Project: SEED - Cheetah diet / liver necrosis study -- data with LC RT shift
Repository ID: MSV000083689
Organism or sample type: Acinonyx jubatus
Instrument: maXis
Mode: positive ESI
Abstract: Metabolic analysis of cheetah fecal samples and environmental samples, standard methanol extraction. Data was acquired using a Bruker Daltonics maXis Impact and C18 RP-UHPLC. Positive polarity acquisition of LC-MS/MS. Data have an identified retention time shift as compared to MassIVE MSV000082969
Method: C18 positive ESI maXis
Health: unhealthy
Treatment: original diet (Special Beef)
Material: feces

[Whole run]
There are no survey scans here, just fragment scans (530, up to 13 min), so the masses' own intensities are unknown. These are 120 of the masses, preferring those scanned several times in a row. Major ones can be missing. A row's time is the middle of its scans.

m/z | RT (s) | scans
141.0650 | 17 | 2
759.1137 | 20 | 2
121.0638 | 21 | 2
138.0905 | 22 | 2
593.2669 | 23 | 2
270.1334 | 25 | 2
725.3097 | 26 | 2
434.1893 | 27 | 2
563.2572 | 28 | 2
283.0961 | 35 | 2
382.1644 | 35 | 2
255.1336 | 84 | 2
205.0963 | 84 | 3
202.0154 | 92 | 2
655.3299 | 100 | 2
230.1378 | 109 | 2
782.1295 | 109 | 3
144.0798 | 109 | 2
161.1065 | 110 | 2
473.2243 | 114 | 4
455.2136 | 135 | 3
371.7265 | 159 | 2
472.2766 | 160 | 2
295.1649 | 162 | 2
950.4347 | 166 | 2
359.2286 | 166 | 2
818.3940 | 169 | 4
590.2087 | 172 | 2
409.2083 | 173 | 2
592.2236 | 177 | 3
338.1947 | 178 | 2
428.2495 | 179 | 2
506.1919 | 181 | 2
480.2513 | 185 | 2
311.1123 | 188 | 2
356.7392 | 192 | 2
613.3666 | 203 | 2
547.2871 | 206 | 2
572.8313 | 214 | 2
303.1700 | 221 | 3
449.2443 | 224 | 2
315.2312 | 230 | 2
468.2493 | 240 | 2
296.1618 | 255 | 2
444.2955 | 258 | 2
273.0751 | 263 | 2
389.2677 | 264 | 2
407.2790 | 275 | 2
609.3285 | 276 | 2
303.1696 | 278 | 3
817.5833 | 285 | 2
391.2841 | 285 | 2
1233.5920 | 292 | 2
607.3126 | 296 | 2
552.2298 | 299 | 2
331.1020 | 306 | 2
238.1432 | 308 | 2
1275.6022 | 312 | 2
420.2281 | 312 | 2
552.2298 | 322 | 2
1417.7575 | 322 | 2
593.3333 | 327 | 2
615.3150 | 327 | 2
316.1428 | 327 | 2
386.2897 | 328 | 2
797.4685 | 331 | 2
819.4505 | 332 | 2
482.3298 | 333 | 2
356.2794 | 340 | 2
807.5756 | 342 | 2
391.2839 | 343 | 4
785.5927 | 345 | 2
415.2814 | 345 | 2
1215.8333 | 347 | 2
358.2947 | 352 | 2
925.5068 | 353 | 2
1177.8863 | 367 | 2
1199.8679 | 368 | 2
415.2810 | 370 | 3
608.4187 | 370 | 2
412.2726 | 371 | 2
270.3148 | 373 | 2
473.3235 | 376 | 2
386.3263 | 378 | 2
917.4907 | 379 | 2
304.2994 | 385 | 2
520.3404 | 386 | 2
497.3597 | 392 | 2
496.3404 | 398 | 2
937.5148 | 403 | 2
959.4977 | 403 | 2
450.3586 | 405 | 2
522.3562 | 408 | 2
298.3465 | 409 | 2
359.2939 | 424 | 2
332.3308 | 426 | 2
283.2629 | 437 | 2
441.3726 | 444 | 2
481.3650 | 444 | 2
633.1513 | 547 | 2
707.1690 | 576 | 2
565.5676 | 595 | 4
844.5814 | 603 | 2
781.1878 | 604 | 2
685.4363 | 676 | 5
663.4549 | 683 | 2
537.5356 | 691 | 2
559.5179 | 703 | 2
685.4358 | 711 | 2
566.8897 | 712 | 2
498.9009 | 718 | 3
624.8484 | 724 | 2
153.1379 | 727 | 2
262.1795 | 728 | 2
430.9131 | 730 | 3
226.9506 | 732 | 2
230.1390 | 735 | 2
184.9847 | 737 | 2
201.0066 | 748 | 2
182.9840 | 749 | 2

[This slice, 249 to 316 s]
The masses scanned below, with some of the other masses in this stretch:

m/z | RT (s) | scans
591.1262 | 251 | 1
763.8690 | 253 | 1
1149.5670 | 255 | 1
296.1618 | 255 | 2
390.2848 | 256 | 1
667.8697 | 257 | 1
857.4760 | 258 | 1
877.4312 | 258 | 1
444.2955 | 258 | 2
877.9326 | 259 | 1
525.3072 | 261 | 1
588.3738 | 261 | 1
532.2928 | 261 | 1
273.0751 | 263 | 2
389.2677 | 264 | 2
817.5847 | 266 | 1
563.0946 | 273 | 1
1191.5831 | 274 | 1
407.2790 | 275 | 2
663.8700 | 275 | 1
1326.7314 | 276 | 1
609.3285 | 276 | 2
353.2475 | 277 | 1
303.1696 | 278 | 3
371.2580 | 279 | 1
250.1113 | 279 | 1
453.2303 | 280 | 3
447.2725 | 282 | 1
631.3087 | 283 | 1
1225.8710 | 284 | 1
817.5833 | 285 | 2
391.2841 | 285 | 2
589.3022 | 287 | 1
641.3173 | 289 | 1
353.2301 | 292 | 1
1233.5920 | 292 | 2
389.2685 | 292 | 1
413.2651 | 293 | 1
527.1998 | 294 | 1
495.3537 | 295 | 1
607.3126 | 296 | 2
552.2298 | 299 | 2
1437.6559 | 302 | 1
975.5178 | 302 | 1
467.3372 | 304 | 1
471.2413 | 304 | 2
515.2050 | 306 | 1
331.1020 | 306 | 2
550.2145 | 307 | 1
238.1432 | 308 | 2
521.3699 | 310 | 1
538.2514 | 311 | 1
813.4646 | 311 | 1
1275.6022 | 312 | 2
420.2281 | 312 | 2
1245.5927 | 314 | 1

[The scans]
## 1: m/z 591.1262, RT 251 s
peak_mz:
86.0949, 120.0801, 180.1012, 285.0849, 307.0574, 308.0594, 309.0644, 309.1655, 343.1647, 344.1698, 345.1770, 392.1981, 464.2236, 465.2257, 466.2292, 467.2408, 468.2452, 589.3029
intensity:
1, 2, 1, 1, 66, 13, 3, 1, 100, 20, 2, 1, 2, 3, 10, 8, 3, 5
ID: Composition C32H24NaO10+; not identified further. This scan alone may not settle the call. Some main peaks are unassigned, so the spectrum may be mixed.

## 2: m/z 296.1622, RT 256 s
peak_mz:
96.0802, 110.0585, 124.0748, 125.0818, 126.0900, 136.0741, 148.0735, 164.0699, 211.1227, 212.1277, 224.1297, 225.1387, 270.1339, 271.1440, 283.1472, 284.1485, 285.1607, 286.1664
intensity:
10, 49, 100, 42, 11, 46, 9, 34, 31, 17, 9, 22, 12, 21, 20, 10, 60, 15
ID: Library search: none. No confident formula. Fragments with one fitting formula: 96.0802 C6H10N+.

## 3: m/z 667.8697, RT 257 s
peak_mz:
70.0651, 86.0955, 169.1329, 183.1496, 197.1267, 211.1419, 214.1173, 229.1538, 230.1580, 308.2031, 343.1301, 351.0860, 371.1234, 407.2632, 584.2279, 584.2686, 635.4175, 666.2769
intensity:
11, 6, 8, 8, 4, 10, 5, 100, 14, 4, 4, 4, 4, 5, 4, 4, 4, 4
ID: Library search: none. No confident formula. Fragments with one fitting formula: 169.1329 C9H17N2O+, 86.0955 C5H12N+, 70.0651 C4H8N+.

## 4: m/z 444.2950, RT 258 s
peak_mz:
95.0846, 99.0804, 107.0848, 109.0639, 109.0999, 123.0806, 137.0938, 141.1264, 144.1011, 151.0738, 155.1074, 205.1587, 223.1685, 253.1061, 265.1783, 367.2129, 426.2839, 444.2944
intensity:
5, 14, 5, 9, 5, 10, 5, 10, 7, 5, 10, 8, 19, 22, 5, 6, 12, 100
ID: Ion formula probably C23H42NO7+.
Annotated peaks: 95.0846 = C7H11+; 99.0804 = C6H11O+; 107.0848 = C8H11+; 109.0639 = C7H9O+; 109.0999 = C8H13+; 123.0806 = C8H11O+; 141.1264 = C9H17O+; 144.1011 = C7H14NO2+; 151.0738 = C9H11O2+; 205.1587 = C14H21O+; 223.1685 = C14H23O2+; 265.1783 = C16H25O3+; 426.2839 = C23H40NO6+ (H2O lost); 444.2944 = C23H42NO7+ precursor

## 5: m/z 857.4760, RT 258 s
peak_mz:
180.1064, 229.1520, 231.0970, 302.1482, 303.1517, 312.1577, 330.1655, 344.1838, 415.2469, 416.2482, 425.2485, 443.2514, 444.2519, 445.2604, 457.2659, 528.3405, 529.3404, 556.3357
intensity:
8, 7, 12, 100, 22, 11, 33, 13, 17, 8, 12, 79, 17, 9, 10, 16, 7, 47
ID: Ion formula probably C42H65N8O11+.
Annotated peaks: 302.1482 = C16H20N3O3+; 312.1577 = C19H22NO3+

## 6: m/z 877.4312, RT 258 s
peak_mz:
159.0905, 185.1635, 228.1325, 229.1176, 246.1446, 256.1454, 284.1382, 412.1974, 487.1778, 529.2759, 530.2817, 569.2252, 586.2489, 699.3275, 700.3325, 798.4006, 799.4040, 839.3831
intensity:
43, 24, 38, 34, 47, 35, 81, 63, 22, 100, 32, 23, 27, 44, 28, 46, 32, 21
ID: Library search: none. No confident formula. Fragments with one fitting formula: 159.0905 C10H11N2+.

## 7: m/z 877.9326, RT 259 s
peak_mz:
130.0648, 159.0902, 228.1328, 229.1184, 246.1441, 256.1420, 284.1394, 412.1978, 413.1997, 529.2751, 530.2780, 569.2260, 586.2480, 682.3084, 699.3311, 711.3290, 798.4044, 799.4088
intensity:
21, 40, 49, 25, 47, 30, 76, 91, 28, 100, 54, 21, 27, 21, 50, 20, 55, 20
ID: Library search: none. No confident formula. Fragments with one fitting formula: 159.0902 C10H11N2+, 130.0648 C9H8N+.

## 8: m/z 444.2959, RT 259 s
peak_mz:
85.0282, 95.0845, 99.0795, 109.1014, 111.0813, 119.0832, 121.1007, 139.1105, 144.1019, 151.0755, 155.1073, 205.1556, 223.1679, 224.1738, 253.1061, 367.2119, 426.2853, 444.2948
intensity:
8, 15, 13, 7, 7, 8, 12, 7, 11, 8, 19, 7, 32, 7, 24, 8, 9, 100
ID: Ion formula probably C23H42NO7+. This scan alone may not settle the call.
Annotated peaks: 85.0282 = C4H5O2+; 95.0845 = C7H11+; 99.0795 = C6H11O+; 109.1014 = C8H13+; 121.1007 = C9H13+; 139.1105 = C9H15O+; 144.1019 = C7H14NO2+; 223.1679 = C14H23O2+; 444.2948 = C23H42NO7+ precursor

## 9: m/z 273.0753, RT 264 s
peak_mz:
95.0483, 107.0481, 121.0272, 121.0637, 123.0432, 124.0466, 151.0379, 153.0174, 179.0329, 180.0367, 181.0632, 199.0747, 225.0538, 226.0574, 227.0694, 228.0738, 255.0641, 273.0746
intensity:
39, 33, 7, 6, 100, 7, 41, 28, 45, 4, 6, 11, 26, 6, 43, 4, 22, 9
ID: Tentatively BIDD:ER0071, O=C1c2c(O)cc(O)cc2OCC1c1ccc(O)cc1 (C15H12O5, [M+H]+). Class: Isoflavonoids.
Annotated peaks: 95.0483 = C6H7O+; 107.0481 = C7H7O+; 121.0272 = C7H5O2+; 121.0637 = C8H9O+; 123.0432 = C7H7O2+; 151.0379 = C8H7O3+; 153.0174 = C7H5O4+; 179.0329 = C9H7O4+ (C6H6O lost); 181.0632 = C13H9O+ (C2H4O4 lost); 199.0747 = C13H11O2+ (C2H2O3 lost); 225.0538 = C14H9O3+ (CH4O2 lost); 227.0694 = C14H11O3+ (CH2O2 lost); 255.0641 = C15H11O4+ (H2O lost); 273.0746 = C15H13O5+ precursor
Ranked candidates for C15H12O5 [M+H]+: BIDD:ER0071, O=C1c2c(O)cc(O)cc2OCC1c1ccc(O)cc1 52%; 6-Hydroxydihydrodaidzein, O=C1c2cc(O)c(O)cc2OCC1c1ccc(O)cc1 18%; 8-Hydroxydihydrodaidzein, O=C1c2ccc(O)c(O)c2OCC1c1ccc(O)cc1 5%; 7,8-dihydroxy-3-(4-hydroxyphenyl)-3,4-dihydrochromen-2-one, O=C1Oc2c(ccc(O)c2O)CC1c1ccc(O)cc1 4%; something else 21%

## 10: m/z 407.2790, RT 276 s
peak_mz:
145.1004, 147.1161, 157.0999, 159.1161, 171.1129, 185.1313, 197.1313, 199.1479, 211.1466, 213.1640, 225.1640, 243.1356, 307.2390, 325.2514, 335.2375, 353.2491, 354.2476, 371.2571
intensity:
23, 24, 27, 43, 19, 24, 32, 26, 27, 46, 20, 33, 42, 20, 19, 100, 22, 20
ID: [M+H]+ of C24H38O5, probably 3-alpha-7-beta-12-keto, CC(CCC(=O)O)C1CCC2C3C(O)CC4CC(O)CCC4(C)C3CC(=O)C12C.
Annotated peaks: 145.1004 = C11H13+; 147.1161 = C11H15+; 157.0999 = C12H13+; 159.1161 = C12H15+; 185.1313 = C14H17+; 197.1313 = C15H17+; 199.1479 = C15H19+; 211.1466 = C16H19+; 307.2390 = C23H31+; 325.2514 = C23H33O+; 371.2571 = C24H35O3+ (2 H2O lost)
Ranked candidates for C24H38O5 [M+H]+: 3-alpha-7-beta-12-keto, CC(CCC(=O)O)C1CCC2C3C(O)CC4CC(O)CCC4(C)C3CC(=O)C12C 77%; CC(CCC(=O)O)C1CC(=O)C2C3CCC4CC(O)CCC4(C)C3CC(O)C12C 3%; something else 20%

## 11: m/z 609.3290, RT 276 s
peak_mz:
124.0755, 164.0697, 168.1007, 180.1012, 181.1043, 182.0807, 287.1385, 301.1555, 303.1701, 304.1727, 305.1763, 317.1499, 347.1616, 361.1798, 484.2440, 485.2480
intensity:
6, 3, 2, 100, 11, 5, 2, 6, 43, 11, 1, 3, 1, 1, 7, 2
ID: C33H45N4O7+; most likely C33H44N4O7 as [M+H]+. No structure assigned.
Annotated peaks: 124.0755 = C7H10NO+; 180.1012 = C10H14NO2+; 182.0807 = C9H12NO3+; 303.1701 = C17H23N2O3+

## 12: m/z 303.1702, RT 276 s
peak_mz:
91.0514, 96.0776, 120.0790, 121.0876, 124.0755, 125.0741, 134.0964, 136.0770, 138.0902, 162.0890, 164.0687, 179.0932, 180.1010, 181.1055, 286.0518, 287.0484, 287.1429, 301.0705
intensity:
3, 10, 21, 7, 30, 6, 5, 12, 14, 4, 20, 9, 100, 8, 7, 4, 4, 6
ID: Ion formula probably C17H23N2O3+.
Annotated peaks: 120.0790 = C8H10N+; 124.0755 = C7H10NO+; 134.0964 = C9H12N+; 138.0902 = C8H12NO+; 164.0687 = C9H10NO2+; 180.1010 = C10H14NO2+

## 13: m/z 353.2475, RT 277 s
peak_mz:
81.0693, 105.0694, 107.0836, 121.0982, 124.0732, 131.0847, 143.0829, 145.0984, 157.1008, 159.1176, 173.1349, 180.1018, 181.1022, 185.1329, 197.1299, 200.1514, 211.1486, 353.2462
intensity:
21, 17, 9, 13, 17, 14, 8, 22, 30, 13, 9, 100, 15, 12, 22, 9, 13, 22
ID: Composition C24H33O2+; not identified further. This scan alone may not settle the call. Some main peaks are unassigned, so the spectrum may be mixed.

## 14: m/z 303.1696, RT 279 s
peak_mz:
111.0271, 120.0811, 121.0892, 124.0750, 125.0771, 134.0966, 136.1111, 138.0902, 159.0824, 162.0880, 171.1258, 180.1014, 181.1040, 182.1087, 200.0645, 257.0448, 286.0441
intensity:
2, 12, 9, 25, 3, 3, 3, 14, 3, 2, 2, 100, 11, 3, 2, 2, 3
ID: Ion formula probably C17H23N2O3+.
Annotated peaks: 120.0811 = C8H10N+; 124.0750 = C7H10NO+; 138.0902 = C8H12NO+; 180.1014 = C10H14NO2+

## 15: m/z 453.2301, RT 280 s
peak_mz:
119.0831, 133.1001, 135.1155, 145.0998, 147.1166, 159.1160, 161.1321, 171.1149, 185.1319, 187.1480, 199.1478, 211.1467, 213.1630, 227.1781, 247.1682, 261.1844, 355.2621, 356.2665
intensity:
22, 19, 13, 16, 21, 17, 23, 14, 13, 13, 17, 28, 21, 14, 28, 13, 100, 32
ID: Ion formula probably C24H37O6S+.
Annotated peaks: 133.1001 = C10H13+; 135.1155 = C10H15+; 145.0998 = C11H13+; 147.1166 = C11H15+; 159.1160 = C12H15+; 161.1321 = C12H17+; 171.1149 = C13H15+; 185.1319 = C14H17+; 187.1480 = C14H19+; 199.1478 = C15H19+; 211.1467 = C16H19+; 213.1630 = C16H21+; 227.1781 = C17H23+; 247.1682 = C16H23O2+; 261.1844 = C17H25O2+; 355.2621 = C24H35O2+ (H2O4S lost)

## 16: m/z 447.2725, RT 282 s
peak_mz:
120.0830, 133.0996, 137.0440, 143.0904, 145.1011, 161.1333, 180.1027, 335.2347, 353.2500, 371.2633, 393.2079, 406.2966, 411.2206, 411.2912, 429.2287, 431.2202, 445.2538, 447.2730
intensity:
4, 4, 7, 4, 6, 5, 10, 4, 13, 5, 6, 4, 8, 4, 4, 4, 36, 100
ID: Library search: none. No confident formula. Fragments with one fitting formula: 145.1011 C11H13+, 133.0996 C10H13+.

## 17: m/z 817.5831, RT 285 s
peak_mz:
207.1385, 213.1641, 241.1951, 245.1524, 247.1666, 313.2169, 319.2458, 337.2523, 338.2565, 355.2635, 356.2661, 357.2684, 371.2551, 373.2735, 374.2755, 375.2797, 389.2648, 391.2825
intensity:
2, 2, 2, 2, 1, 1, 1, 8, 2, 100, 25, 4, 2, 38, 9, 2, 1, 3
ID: Composition C48H81O10+; not identified further.

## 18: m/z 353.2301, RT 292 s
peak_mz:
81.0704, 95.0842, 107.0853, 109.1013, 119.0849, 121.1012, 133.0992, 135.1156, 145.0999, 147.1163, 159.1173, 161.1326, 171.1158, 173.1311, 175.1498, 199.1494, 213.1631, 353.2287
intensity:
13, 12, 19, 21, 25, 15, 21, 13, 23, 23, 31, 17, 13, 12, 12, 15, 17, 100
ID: Ion formula probably C18H34NaO5+.
Annotated peaks: 81.0704 = C6H9+; 95.0842 = C7H11+; 107.0853 = C8H11+; 109.1013 = C8H13+; 119.0849 = C9H11+; 121.1012 = C9H13+; 135.1156 = C10H15+; 145.0999 = C11H13+; 147.1163 = C11H15+; 171.1158 = C13H15+; 173.1311 = C13H17+; 213.1631 = C16H21+; 353.2287 = C18H34NaO5+ precursor

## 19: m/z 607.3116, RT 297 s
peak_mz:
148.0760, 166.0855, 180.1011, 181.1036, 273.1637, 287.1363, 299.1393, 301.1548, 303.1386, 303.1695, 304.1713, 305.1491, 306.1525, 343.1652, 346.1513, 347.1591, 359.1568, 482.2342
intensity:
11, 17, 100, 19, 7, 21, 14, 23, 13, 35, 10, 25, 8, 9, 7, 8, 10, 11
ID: Ion formula probably C33H43N4O7+.
Annotated peaks: 166.0855 = C9H12NO2+; 180.1011 = C10H14NO2+; 273.1637 = C21H21+; 287.1363 = C16H19N2O3+; 303.1695 = C17H23N2O3+; 305.1491 = C16H21N2O4+; 346.1513 = C21H20N3O2+; 347.1591 = C18H23N2O5+; 359.1568 = C19H23N2O5+

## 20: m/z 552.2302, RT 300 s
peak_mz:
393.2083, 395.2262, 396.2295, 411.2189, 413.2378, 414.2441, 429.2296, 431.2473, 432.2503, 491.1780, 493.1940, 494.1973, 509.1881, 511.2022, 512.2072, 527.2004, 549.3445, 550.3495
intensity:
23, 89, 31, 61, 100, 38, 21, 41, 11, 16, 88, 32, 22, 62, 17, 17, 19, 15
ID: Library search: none. No confident formula.

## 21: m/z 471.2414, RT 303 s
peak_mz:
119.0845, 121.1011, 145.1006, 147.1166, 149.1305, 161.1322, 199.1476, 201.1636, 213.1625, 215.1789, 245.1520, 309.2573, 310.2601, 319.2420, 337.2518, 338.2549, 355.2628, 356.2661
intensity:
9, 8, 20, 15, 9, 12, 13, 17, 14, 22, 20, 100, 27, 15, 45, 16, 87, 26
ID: C24H39O7S+; most likely C24H38O7S as [M+H]+. No structure assigned.
Annotated peaks: 119.0845 = C9H11+; 121.1011 = C9H13+; 145.1006 = C11H13+; 147.1166 = C11H15+; 161.1322 = C12H17+; 199.1476 = C15H19+; 201.1636 = C15H21+; 213.1625 = C16H21+; 215.1789 = C16H23+; 245.1520 = C16H21O2+; 319.2420 = C21H35S+; 337.2518 = C21H37OS+; 355.2628 = C21H39O2S+
Ranked candidates for C24H38O7S [M+H]+: CC(CCC(=O)O)C1CCC2C3CCC4CC(OS(=O)(=O)O)CCC4(C)C3CC(=O)C12C (in silico) 13%; something else 87%

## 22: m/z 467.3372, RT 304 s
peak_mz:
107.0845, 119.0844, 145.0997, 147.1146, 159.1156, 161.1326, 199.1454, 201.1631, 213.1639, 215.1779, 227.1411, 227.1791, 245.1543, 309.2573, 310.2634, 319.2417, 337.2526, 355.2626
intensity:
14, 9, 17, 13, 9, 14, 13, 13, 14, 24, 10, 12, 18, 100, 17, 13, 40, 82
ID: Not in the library, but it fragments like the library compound (CC(CCC(=O)OCCCO)C1CCC2C3CCC4CC(O)CCC4(C)C3CC(=O)C12C) offset by +18.0106 = +H2O. Ion formula C27H47O6+. Likely change: water added: a hydrated form, or a less dehydrated ion of the same compound. Treat the relationship as a lead only.
Annotated peaks: 107.0845 = C8H11+; 119.0844 = C9H11+; 145.0997 = C11H13+; 159.1156 = C12H15+; 161.1326 = C12H17+; 201.1631 = C15H21+; 215.1779 = C16H23+; 227.1411 = C16H19O+; 227.1791 = C17H23+; 319.2417 = C24H31+; 337.2526 = C24H33O+; 355.2626 = C24H35O2+

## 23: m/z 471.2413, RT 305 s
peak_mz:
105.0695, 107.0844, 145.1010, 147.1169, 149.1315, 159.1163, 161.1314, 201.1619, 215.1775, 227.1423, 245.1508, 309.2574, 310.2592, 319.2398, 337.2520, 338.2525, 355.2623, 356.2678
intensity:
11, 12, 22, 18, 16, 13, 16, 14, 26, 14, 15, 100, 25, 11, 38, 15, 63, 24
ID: C24H39O7S+; most likely C24H38O7S as [M+H]+. No structure assigned.
Annotated peaks: 105.0695 = C8H9+; 107.0844 = C8H11+; 145.1010 = C11H13+; 147.1169 = C11H15+; 149.1315 = C11H17+; 159.1163 = C12H15+; 161.1314 = C12H17+; 201.1619 = C15H21+; 215.1775 = C16H23+; 227.1423 = C16H19O+; 245.1508 = C16H21O2+; 337.2520 = C21H37OS+; 355.2623 = C21H39O2S+
Ranked candidates for C24H38O7S [M+H]+: CC(CCC(=O)O)C1CCC2C3CCC4CC(OS(=O)(=O)O)CCC4(C)C3CC(=O)C12C (in silico) 13%; something else 87%

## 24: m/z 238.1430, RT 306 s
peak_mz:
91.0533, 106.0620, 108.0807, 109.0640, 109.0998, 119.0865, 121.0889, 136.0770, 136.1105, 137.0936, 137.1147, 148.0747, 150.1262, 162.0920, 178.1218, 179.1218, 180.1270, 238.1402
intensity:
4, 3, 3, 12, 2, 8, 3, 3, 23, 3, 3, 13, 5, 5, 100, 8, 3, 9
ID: C13H20NO3+; most likely C13H19NO3 as [M+H]+. No structure assigned.
Annotated peaks: 91.0533 = C7H7+; 109.0640 = C7H9O+; 136.1105 = C9H14N+; 148.0747 = C9H10NO+ (C4H10O2 lost); 150.1262 = C10H16N+ (C3H4O3 lost); 178.1218 = C11H16NO+ (C2H4O2 lost); 238.1402 = C13H20NO3+ precursor

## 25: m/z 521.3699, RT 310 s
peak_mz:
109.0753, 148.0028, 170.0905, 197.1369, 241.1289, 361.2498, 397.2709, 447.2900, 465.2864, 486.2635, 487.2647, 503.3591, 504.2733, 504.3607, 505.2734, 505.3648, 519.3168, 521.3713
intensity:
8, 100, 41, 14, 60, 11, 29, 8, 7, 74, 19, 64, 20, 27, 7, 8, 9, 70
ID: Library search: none. No confident formula. Losses from the precursor: H2O to 503.3591. Fragments with one fitting formula: 109.0753 C6H9N2+.

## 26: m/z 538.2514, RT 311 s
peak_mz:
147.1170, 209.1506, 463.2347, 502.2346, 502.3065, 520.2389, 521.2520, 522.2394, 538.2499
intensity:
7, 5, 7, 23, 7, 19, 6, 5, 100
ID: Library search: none. No confident formula. Losses from the precursor: H2O to 520.2389. Fragments with one fitting formula: 147.1170 C11H15+.

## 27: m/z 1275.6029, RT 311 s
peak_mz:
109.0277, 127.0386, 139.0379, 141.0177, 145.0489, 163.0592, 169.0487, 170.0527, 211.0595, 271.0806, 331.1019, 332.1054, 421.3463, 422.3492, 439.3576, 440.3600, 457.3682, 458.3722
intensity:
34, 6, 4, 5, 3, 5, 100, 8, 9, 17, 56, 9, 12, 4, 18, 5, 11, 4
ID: Likely Soyasaponin Af, CC(=O)OCC1OC(OC2C(O)COC(OC3C(O)C(C)(C)CC4C5=CCC6C7(C)CCC(OC8OC(C(=O)O)C(O)C(O)C8OC8OC(CO)C(O)C(O)C8O)C(C)(CO)C7CCC6(C)C5(C)CCC43C)C2O)C(OC(C)=O)C(OC(C)=O)C1OC(C)=O or a close isomer (C61H94O28, [M+H]+).
Annotated peaks: 109.0277 = C6H5O2+; 127.0386 = C6H7O3+; 141.0177 = C6H5O4+; 163.0592 = C6H11O5+; 169.0487 = C8H9O4+; 211.0595 = C10H11O5+; 271.0806 = C12H15O7+; 331.1019 = C14H19O9+; 421.3463 = C30H45O+

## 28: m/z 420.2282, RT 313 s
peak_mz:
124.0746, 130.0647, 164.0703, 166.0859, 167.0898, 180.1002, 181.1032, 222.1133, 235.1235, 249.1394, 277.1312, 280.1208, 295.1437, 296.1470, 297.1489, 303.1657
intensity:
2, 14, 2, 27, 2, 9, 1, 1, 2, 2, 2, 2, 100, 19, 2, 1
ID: Ion formula probably C25H30N3O3+.
Annotated peaks: 130.0647 = C9H8N+; 166.0859 = C9H12NO2+; 180.1002 = C10H14NO2+; 295.1437 = C18H19N2O2+

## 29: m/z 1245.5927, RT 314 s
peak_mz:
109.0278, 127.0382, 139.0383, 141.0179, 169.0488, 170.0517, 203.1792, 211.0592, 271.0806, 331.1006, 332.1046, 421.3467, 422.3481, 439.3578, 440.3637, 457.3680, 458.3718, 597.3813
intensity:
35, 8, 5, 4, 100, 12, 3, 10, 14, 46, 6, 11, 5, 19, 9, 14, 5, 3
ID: Tentatively Soyasaponin Ah, CC(=O)OCC1OC(OC2C(O)COC(OC3C(O)C(C)(C)CC4C5=CCC6C7(C)CCC(OC8OC(C(=O)O)C(O)C(O)C8OC8OCC(O)C(O)C8O)C(C)(CO)C7CCC6(C)C5(C)CCC43C)C2O)C(OC(C)=O)C(OC(C)=O)C1OC(C)=O or a related isomer (C60H92O27, [M+H]+). Class: Prenol lipids.
Annotated peaks: 109.0278 = C6H5O2+; 127.0382 = C6H7O3+; 139.0383 = C7H7O3+; 169.0488 = C8H9O4+; 211.0592 = C10H11O5+; 271.0806 = C12H15O7+; 331.1006 = C14H19O9+; 421.3467 = C30H45O+

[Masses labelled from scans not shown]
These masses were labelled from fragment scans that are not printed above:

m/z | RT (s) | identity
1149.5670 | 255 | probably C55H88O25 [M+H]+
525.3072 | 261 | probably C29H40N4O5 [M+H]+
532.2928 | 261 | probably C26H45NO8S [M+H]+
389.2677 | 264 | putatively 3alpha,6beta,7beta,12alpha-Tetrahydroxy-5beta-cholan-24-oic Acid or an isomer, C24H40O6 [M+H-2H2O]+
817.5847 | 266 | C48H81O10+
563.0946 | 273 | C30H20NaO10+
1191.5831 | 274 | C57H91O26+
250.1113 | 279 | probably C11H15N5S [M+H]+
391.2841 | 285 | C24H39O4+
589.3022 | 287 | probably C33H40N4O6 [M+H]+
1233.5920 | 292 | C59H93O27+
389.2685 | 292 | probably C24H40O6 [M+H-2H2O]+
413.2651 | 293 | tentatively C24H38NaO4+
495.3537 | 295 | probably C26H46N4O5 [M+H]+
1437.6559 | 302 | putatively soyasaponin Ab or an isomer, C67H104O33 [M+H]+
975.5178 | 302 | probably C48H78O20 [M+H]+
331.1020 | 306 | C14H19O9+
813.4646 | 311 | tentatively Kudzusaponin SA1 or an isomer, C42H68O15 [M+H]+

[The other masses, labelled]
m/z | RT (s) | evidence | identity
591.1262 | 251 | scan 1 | probably C32H24NaO10+ (the spectrum may be mixed)
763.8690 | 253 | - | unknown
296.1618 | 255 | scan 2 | unknown
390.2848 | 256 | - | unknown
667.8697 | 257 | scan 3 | unknown
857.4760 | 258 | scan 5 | tentatively C42H65N8O11+
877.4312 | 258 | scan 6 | unknown
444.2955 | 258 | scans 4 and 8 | tentatively C23H42NO7+
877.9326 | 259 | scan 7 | unknown
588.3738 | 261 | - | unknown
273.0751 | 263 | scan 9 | tentatively BIDD:ER0071, C15H12O5 [M+H]+
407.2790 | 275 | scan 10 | likely 3-alpha-7-beta-12-keto, C24H38O5 [M+H]+
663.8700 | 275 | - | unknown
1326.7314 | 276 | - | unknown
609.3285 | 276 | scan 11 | probably C33H44N4O7 [M+H]+
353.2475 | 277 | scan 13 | probably C24H33O2+ (the spectrum may be mixed)
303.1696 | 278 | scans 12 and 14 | tentatively C17H23N2O3+
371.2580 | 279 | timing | probably [M+H-2H2O]+ of the molecule that gives 407.2790 (likely 3-alpha-7-beta-12-keto)
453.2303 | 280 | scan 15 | tentatively C24H37O6S+
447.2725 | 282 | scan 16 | unknown
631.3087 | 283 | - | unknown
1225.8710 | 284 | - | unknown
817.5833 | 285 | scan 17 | probably C48H81O10+
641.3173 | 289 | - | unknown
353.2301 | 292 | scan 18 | tentatively C18H34NaO5+
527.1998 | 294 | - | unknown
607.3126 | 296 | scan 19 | tentatively C33H43N4O7+
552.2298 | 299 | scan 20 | unknown
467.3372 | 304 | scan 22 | C27H47O6+
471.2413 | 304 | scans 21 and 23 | probably C24H38O7S [M+H]+
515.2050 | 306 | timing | probably [M+2Na-H]+ of the molecule that gives 471.2413 (C24H38O7S)
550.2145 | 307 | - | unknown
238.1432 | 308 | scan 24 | probably C13H19NO3 [M+H]+
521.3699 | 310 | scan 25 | unknown
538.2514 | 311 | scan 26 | unknown
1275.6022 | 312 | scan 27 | likely Soyasaponin Af or an isomer, C61H94O28 [M+H]+
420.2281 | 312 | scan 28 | tentatively C25H30N3O3+
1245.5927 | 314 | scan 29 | tentatively Soyasaponin Ah or an isomer, C60H92O27 [M+H]+

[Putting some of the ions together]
- At 275 s, 2 masses probably come from one molecule, likely 3-alpha-7-beta-12-keto (C24H38O5): 407.2790 [M+H]+ and 371.2580 [M+H-2H2O]+.
- At 304 s, 2 masses probably come from one molecule, C24H38O7S: 471.2413 [M+H]+ and 515.2050 [M+2Na-H]+.